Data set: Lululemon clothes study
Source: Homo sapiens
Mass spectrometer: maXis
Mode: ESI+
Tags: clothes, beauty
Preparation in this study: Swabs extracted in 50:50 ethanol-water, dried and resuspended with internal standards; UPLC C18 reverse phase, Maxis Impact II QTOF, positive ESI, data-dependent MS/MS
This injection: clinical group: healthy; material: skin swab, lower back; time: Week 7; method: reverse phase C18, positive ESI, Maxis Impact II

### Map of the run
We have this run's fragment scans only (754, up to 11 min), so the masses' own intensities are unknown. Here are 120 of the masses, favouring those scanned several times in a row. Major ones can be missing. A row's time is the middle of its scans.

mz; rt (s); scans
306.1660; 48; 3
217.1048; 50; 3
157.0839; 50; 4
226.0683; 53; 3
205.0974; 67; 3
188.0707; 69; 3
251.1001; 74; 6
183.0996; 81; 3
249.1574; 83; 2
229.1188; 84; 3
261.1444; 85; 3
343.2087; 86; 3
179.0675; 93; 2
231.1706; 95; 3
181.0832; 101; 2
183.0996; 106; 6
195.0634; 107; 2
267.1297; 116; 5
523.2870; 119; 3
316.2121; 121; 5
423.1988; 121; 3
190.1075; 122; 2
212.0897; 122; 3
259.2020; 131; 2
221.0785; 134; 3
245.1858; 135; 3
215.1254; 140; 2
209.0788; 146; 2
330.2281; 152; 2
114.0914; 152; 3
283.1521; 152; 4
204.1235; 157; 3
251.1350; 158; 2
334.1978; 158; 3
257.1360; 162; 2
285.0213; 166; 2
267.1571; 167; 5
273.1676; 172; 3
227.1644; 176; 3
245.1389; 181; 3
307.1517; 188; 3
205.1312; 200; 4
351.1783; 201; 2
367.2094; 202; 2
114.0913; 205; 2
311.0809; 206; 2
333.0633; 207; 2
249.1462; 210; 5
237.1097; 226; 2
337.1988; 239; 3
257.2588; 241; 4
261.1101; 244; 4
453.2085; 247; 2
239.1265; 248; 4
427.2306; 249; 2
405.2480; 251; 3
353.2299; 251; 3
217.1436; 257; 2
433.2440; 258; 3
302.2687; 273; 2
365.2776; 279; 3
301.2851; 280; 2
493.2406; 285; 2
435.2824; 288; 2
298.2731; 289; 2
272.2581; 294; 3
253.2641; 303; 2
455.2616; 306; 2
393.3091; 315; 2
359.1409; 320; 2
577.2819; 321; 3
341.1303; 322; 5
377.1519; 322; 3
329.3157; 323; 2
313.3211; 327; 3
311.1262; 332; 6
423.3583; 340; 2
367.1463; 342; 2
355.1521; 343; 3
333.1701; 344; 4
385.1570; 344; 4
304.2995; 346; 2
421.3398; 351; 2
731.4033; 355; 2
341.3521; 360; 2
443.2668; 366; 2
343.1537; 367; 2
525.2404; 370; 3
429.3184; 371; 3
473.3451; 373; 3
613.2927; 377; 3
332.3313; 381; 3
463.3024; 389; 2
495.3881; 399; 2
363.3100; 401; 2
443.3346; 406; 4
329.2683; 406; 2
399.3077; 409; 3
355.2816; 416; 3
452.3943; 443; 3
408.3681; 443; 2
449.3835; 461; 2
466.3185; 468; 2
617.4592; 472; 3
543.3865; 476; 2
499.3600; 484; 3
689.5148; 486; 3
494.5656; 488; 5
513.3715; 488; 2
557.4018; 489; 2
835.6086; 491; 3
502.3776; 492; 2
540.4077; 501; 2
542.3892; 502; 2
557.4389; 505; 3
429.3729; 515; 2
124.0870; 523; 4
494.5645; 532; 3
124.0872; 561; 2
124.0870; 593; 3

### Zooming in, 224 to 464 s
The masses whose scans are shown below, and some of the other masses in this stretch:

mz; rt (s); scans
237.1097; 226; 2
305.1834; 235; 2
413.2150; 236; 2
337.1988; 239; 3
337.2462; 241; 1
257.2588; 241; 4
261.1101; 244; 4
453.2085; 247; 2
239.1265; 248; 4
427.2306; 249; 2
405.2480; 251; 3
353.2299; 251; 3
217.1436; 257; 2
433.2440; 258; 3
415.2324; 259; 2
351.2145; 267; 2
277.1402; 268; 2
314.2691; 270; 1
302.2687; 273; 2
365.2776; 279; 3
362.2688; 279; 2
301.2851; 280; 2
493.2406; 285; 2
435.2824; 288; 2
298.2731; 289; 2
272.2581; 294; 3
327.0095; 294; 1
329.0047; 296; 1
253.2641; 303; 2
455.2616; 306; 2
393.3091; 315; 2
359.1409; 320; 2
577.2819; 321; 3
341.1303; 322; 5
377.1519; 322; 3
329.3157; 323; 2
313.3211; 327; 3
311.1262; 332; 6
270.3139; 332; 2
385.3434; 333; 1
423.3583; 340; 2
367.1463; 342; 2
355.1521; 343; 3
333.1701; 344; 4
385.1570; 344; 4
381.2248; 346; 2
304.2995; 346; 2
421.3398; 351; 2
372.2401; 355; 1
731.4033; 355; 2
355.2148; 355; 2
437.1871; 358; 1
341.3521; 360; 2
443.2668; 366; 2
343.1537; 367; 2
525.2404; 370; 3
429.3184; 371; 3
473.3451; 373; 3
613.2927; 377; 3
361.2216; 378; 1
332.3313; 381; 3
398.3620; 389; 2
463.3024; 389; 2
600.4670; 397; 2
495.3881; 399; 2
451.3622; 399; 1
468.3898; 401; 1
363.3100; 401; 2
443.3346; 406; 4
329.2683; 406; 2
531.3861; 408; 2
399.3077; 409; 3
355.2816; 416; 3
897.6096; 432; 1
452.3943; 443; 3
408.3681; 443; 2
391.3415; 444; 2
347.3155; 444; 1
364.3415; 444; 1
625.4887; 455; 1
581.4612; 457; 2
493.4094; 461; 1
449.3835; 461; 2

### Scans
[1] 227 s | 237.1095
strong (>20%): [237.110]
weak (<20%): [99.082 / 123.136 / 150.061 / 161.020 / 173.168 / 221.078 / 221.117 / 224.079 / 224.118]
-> The ion is C11H18NaO4+. Another ion of the same compound would help confirm this.

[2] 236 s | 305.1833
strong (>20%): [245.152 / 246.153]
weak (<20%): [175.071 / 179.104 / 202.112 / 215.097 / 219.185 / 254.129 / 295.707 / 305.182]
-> Mass differences fit C3H2O3 to 219.185.

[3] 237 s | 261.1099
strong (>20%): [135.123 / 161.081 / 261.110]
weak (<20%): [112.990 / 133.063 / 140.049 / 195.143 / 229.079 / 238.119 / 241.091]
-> Ion formula probably C13H18NaO4+. Another ion of the same compound would help confirm this.

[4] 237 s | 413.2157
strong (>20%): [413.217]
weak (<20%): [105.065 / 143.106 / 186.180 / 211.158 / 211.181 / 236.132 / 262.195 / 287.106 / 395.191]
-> Ion formula probably C19H34NaO8+. Another ion of the same compound would help confirm this.

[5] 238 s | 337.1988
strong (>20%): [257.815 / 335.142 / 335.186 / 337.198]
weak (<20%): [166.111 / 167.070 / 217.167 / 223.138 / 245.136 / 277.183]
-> Ion formula probably C15H25N6O3+. This scan alone may not settle the call.

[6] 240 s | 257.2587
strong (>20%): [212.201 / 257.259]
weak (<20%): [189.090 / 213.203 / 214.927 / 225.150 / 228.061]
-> [M+H]+ of C15H32N2O; best candidate, uncertain: N-[3-(dimethylamino)propyl]decanamide, CCCCCCCCCC(=O)NCCCN(C)C. Likely class: Fatty Acyls.
Candidates for C15H32N2O [M+H]+, with the chance of each:
  N-[3-(dimethylamino)propyl]decanamide, CCCCCCCCCC(=O)NCCCN(C)C 0.67
  none of these 0.33
Peak formulas, by exact mass:
  212.201 C13H26NO+ loss of C2H7N
  257.259 precursor

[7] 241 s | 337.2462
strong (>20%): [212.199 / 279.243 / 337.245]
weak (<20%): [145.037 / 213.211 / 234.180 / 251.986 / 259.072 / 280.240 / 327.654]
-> [M+Na]+ of C17H34N2O3; best candidate, uncertain: 2-[3-(decanoylamino)propyl-dimethylazaniumyl]acetate, CCCCCCCCCC(=O)NCCC[N+](C)(C)CC(=O)[O-]. Another ion of the same compound would help confirm this.
Peak formulas, by exact mass:
  212.199 C13H26NO+ loss of C4H8NNaO2
  234.180 C13H25NNaO+ loss of C4H9NO2
  337.245 precursor

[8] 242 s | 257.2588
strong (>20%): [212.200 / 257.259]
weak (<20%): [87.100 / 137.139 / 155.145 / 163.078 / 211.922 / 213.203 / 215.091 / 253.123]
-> Ion formula probably C15H33N2O+. This scan alone may not settle the call.
Peak formulas, by exact mass:
  212.200 C13H26NO+ loss of C2H7N
  257.259 precursor

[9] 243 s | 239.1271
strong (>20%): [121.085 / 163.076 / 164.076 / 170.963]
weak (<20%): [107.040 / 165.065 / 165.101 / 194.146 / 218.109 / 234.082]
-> The ion is C13H19O4+. This scan alone may not settle the call.

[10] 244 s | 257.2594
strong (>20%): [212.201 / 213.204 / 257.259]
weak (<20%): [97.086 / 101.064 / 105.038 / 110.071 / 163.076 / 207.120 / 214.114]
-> The ion is C15H33N2O+. This scan alone may not settle the call.

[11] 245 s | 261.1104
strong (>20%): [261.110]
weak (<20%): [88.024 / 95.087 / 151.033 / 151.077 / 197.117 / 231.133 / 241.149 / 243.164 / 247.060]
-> Ion formula probably C13H18NaO4+. Another ion of the same compound would help confirm this.

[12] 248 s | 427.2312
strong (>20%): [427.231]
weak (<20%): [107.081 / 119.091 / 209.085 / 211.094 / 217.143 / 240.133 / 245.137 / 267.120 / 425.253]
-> The ion is C20H36NaO8+. Another ion of the same compound would help confirm this.

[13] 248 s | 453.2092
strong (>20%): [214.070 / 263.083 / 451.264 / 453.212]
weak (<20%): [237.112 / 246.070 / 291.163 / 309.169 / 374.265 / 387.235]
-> Ion formula probably C21H34NaO9+. Another ion of the same compound would help confirm this.

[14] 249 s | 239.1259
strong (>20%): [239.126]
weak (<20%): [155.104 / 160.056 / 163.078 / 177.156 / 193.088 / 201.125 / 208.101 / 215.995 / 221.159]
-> The ion is C13H19O4+. This scan alone may not settle the call.

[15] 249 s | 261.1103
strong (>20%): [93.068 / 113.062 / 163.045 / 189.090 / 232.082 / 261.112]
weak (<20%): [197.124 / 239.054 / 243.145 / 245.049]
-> Ion formula probably C13H18NaO4+. Another ion of the same compound would help confirm this.

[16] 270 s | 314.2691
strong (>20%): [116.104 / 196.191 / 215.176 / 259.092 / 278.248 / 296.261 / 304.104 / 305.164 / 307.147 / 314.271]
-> The ion is C18H36NO3+. Some main peaks are unassigned, so the spectrum may be mixed.

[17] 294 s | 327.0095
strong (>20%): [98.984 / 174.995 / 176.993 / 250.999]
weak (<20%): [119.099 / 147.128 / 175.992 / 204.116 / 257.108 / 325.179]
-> Ion formula probably C9H19Cl3O4P+.

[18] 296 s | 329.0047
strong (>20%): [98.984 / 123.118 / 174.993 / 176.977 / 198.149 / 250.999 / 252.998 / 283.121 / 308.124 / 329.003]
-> Small ions: 123.118 C9H15+.

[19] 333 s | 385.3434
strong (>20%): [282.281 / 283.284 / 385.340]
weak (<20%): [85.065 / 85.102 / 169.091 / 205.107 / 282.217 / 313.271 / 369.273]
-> Small ions: 85.102 C6H13+. Tentative formulas, best first: C22H45N2O3+ 0.25.

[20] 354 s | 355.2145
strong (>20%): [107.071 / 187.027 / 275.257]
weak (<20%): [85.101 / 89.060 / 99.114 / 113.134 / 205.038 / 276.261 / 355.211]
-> [M+H]+ of C16H34O6S; probably 2-(2-dodecoxyethoxy)ethyl hydrogen sulfate, CCCCCCCCCCCCOCCOCCOS(=O)(=O)O or a near isomer. Likely class: Organic sulfuric acids and derivatives.
Peak formulas, by exact mass:
  89.060 C4H9O2+
  107.071 C4H11O3+
  187.027 C4H11O6S+ loss of C12H24
  275.257 C16H35O3+ loss of SO3
  355.211 precursor

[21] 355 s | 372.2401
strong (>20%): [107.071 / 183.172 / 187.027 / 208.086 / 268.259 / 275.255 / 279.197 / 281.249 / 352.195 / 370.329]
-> Appears at about the same time as scan 20, and together they fit one molecule, C16H34O6S, as [M+H]+ there and [M+NH4]+ here. So this ion is probably C16H38NO6S+.

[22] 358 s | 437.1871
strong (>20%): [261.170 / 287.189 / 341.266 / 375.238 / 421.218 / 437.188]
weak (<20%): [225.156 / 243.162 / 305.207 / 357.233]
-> Mass differences fit SO3 to 357.233.

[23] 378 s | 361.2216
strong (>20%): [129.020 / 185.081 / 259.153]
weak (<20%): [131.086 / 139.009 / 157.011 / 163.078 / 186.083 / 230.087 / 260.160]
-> Tributyl citrate, CCCCOC(=O)CC(O)(CC(=O)OCCCC)C(=O)OCCCC or a close isomer (C18H32O7, [M+H]+). Likely class: Carboxylic acids and derivatives.
Candidates for C18H32O7 [M+H]+, with the chance of each:
  Tributyl citrate, CCCCOC(=O)CC(O)(CC(=O)OCCCC)C(=O)OCCCC 0.44
  CCCCOC(=O)CC(O)(CC(=O)OCC(C)C)C(=O)OCCCC 0.09
  tris(2-methylpropyl) 2-hydroxypropane-1,2,3-tricarboxylate, CC(C)COC(=O)CC(O)(CC(=O)OCC(C)C)C(=O)OCC(C)C 0.05
  CCCCOC(=O)CC(O)(CC(=O)OCC(C)C)C(=O)OCC(C)C 0.03
  none of these 0.39
Peak formulas, by exact mass:
  129.020 C5H5O4+
  131.086 C10H11+
  185.081 C9H13O4+ loss of C9H20O3
  259.153 C13H23O5+ loss of C5H10O2

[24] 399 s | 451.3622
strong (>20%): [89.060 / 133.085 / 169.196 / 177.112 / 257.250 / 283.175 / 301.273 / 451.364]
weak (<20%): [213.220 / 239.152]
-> The ion is C24H51O7+. Likely class: Organooxygen compounds. Possibly formed in the source.
Peak formulas, by exact mass:
  169.196 C12H25+
  213.220 C14H29O+
  239.152 C10H23O6+
  257.250 C16H33O2+ loss of C8H18O5
  283.175 C12H27O7+ loss of C12H24
  301.273 C18H37O3+ loss of C6H14O4
  451.364 precursor

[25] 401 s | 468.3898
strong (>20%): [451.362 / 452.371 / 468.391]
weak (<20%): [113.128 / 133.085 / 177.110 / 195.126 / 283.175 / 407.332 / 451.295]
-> Tentatively Hexaethylene glycol monododecyl ether, CCCCCCCCCCCCOCCOCCOCCOCCOCCOCCO or a related isomer (C24H50O7, [M+NH4]+). This scan alone may not settle the call.
Peak formulas, by exact mass:
  283.175 C12H27O7+ loss of C12H27N
  451.362 C24H51O7+ loss of NH3

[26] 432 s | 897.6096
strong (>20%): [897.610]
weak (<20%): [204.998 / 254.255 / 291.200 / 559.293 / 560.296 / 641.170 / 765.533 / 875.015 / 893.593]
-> No confident match or formula.

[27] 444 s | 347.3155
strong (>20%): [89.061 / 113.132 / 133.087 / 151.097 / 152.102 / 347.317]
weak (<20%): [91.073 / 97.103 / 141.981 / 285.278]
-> Tentatively 2-[2-(2-tetradecoxyethoxy)ethoxy]ethanol, CCCCCCCCCCCCCCOCCOCCOCCO or a related isomer (C20H42O4, [M+H]+).
Peak formulas, by exact mass:
  113.132 C8H17+
  151.097 C6H15O4+ loss of C14H28
  285.278 C18H37O2+ loss of C2H6O2
  347.317 precursor

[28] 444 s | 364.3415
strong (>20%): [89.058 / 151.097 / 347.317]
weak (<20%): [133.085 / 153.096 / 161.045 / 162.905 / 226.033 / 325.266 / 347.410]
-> Elutes with scan 27, and together they fit one molecule, C20H42O4, as [M+H]+ there and [M+NH4]+ here. So this ion is probably C20H46NO4+.
Peak formulas, by exact mass:
  151.097 C6H15O4+
  347.317 C20H43O4+ loss of NH3

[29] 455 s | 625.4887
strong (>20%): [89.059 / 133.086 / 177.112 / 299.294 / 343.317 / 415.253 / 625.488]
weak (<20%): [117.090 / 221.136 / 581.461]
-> C33H69O10+; most likely C33H68O10 as [M+H]+. No structure assigned.
Candidates for C33H68O10 [M+H]+, with the chance of each:
  CCCCCCCCCCCCCCCOCCOCCOCCOCCOCCOCCOCCOCCOCCO 0.34
  none of these 0.66
Peak formulas, by exact mass:
  89.059 C4H9O2+
  117.090 C6H13O2+
  133.086 C6H13O3+
  177.112 C8H17O4+
  221.136 C10H21O5+
  299.294 C19H39O2+
  343.317 C21H43O3+
  415.253 C18H39O10+
  581.461 C31H65O9+ loss of C2H4O
  625.488 precursor

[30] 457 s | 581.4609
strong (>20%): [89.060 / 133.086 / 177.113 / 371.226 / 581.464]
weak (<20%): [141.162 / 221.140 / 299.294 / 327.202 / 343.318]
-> C31H65O9+; most likely C31H64O9 as [M+H]+. No structure assigned.
Candidates for C31H64O9 [M+H]+, with the chance of each:
  CCCCCCCCCCCCCCCOCCOCCOCCOCCOCCOCCOCCOCCO 0.28
  none of these 0.72
Peak formulas, by exact mass:
  299.294 C19H39O2+
  327.202 C14H31O8+
  343.318 C21H43O3+
  371.226 C16H35O9+
  581.464 precursor

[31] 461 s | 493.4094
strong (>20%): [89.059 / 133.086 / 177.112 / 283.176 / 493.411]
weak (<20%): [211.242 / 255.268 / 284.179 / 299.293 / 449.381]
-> C27H57O7+; most likely C27H56O7 as [M+H]+. No structure assigned. Likely class: Organooxygen compounds.
Candidates for C27H56O7 [M+H]+, with the chance of each:
  CCCCCCCCCCCCCCCOCCOCCOCCOCCOCCOCCO 0.45
  CC(C)CCCC(C)CCCC(C)CCOCCOCCOCCOCCOCCOCCO 0.04
  none of these 0.51
Peak formulas, by exact mass:
  211.242 C15H31+
  255.268 C17H35O+
  283.176 C12H27O7+
  299.293 C19H39O2+ loss of C8H18O5
  449.381 C25H53O6+ loss of C2H4O
  493.411 precursor

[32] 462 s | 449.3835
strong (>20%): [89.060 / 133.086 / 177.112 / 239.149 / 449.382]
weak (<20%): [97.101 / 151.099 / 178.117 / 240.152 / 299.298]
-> The ion is C25H53O6+. Likely class: Organooxygen compounds.
Peak formulas, by exact mass:
  97.101 C7H13+
  239.149 C10H23O6+
  299.298 C19H39O2+ loss of C6H14O4
  449.382 precursor

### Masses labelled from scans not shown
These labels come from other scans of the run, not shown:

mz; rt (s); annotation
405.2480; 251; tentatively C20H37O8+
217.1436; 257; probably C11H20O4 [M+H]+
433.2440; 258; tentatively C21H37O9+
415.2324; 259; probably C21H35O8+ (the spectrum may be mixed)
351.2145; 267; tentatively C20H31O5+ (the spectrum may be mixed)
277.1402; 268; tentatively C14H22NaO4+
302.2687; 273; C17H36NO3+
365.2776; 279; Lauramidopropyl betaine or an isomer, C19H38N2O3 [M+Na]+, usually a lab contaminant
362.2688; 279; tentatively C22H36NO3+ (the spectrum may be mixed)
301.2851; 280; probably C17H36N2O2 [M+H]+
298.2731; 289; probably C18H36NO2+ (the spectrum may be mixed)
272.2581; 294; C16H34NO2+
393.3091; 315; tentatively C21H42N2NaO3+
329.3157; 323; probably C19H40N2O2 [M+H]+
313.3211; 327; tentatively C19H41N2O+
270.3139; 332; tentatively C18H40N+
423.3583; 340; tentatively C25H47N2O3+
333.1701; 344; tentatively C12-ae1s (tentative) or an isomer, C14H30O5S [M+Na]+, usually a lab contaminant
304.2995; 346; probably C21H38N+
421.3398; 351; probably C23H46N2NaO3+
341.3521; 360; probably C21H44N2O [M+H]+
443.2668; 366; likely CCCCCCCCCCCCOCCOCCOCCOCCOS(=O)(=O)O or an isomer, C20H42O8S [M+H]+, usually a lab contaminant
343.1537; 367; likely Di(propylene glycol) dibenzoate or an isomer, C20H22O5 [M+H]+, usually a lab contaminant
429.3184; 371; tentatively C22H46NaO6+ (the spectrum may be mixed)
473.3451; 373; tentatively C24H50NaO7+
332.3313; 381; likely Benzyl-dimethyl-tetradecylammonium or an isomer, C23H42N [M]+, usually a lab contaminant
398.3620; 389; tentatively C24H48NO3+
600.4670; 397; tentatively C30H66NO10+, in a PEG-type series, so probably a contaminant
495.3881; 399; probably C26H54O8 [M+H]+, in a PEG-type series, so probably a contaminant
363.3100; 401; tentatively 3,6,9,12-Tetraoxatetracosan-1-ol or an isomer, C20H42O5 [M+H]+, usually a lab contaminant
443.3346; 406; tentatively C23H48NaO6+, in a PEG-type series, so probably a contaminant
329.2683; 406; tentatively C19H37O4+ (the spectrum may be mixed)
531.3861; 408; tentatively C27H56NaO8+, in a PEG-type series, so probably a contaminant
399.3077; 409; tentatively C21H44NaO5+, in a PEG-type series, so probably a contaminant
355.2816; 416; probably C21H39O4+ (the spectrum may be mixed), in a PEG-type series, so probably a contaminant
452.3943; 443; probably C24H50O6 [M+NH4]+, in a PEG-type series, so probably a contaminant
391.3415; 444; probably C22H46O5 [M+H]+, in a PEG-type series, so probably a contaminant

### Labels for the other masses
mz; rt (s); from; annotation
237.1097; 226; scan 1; probably C11H18NaO4+
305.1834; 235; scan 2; unlabelled
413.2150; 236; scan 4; tentatively C19H34NaO8+
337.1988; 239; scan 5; tentatively C15H25N6O3+
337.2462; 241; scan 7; tentatively 2-[3-(decanoylamino)propyl-dimethylazaniumyl]acetate, C17H34N2O3 [M+Na]+, usually a lab contaminant
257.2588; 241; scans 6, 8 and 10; tentatively N-[3-(dimethylamino)propyl]decanamide, C15H32N2O [M+H]+, usually a lab contaminant
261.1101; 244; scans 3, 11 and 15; tentatively C13H18NaO4+
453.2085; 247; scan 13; tentatively C21H34NaO9+
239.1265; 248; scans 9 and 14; probably C13H19O4+
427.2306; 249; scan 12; probably C20H36NaO8+
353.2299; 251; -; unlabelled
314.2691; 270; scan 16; probably C18H36NO3+ (the spectrum may be mixed)
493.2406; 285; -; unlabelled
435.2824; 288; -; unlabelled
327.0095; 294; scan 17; tentatively C9H19Cl3O4P+
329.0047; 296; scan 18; unlabelled
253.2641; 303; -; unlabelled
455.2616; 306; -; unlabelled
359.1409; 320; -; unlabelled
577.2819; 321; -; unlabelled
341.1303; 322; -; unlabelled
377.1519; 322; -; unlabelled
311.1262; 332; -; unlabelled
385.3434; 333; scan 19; unlabelled
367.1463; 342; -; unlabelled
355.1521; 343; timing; probably [M+2Na-H]+ of the molecule that gives 333.1701 (tentatively C12-ae1s (tentative) or an isomer), usually a lab contaminant
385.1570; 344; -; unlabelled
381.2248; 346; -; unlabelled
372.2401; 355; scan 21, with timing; probably [M+NH4]+ of the molecule that gives 355.2148 (likely 2-(2-dodecoxyethoxy)ethyl hydrogen sulfate or an isomer), usually a lab contaminant
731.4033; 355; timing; probably [2M+Na]+ of the molecule that gives 355.2148 (likely 2-(2-dodecoxyethoxy)ethyl hydrogen sulfate or an isomer), usually a lab contaminant
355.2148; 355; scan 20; likely 2-(2-dodecoxyethoxy)ethyl hydrogen sulfate or an isomer, C16H34O6S [M+H]+, usually a lab contaminant
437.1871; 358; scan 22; unlabelled
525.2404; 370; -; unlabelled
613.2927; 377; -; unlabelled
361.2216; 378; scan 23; Tributyl citrate or an isomer, C18H32O7 [M+H]+, usually a lab contaminant
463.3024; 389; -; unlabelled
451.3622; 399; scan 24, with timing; probably [M+H]+ of the molecule that gives 468.3898 (tentatively Hexaethylene glycol monododecyl ether or an isomer), usually a lab contaminant
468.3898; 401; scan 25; tentatively Hexaethylene glycol monododecyl ether or an isomer, C24H50O7 [M+NH4]+, usually a lab contaminant
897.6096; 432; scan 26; unlabelled
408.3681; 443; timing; probably [M+NH4]+ of the molecule that gives 391.3415 (C22H46O5), in a PEG-type series, so probably a contaminant
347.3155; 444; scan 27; tentatively 2-[2-(2-tetradecoxyethoxy)ethoxy]ethanol or an isomer, C20H42O4 [M+H]+, usually a lab contaminant
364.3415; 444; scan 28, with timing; probably [M+NH4]+ of the molecule that gives 347.3155 (tentatively 2-[2-(2-tetradecoxyethoxy)ethoxy]ethanol or an isomer), usually a lab contaminant
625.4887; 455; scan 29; probably C33H68O10 [M+H]+
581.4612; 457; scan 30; probably C31H64O9 [M+H]+
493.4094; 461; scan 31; probably C27H56O7 [M+H]+
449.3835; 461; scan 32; C25H53O6+

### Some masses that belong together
- At 344 s, 2 masses probably come from one molecule, tentatively C12-ae1s (tentative) or an isomer (C14H30O5S), usually a lab contaminant: 333.1701 [M+Na]+ and 355.1521 [M+2Na-H]+.
- At 355 s, 3 masses probably come from one molecule, likely 2-(2-dodecoxyethoxy)ethyl hydrogen sulfate or an isomer (C16H34O6S), usually a lab contaminant: 355.2148 [M+H]+, 372.2401 [M+NH4]+ and 731.4033 [2M+Na]+.
- At 401 s, 2 masses probably come from one molecule, tentatively Hexaethylene glycol monododecyl ether or an isomer (C24H50O7), usually a lab contaminant: 468.3898 [M+NH4]+ and 451.3622 [M+H]+.
- At 444 s, 2 masses probably come from one molecule, C22H46O5, in a PEG-type series, so probably a contaminant: 391.3415 [M+H]+ and 408.3681 [M+NH4]+.
- At 444 s, 2 masses probably come from one molecule, tentatively 2-[2-(2-tetradecoxyethoxy)ethoxy]ethanol or an isomer (C20H42O4), usually a lab contaminant: 347.3155 [M+H]+ and 364.3415 [M+NH4]+.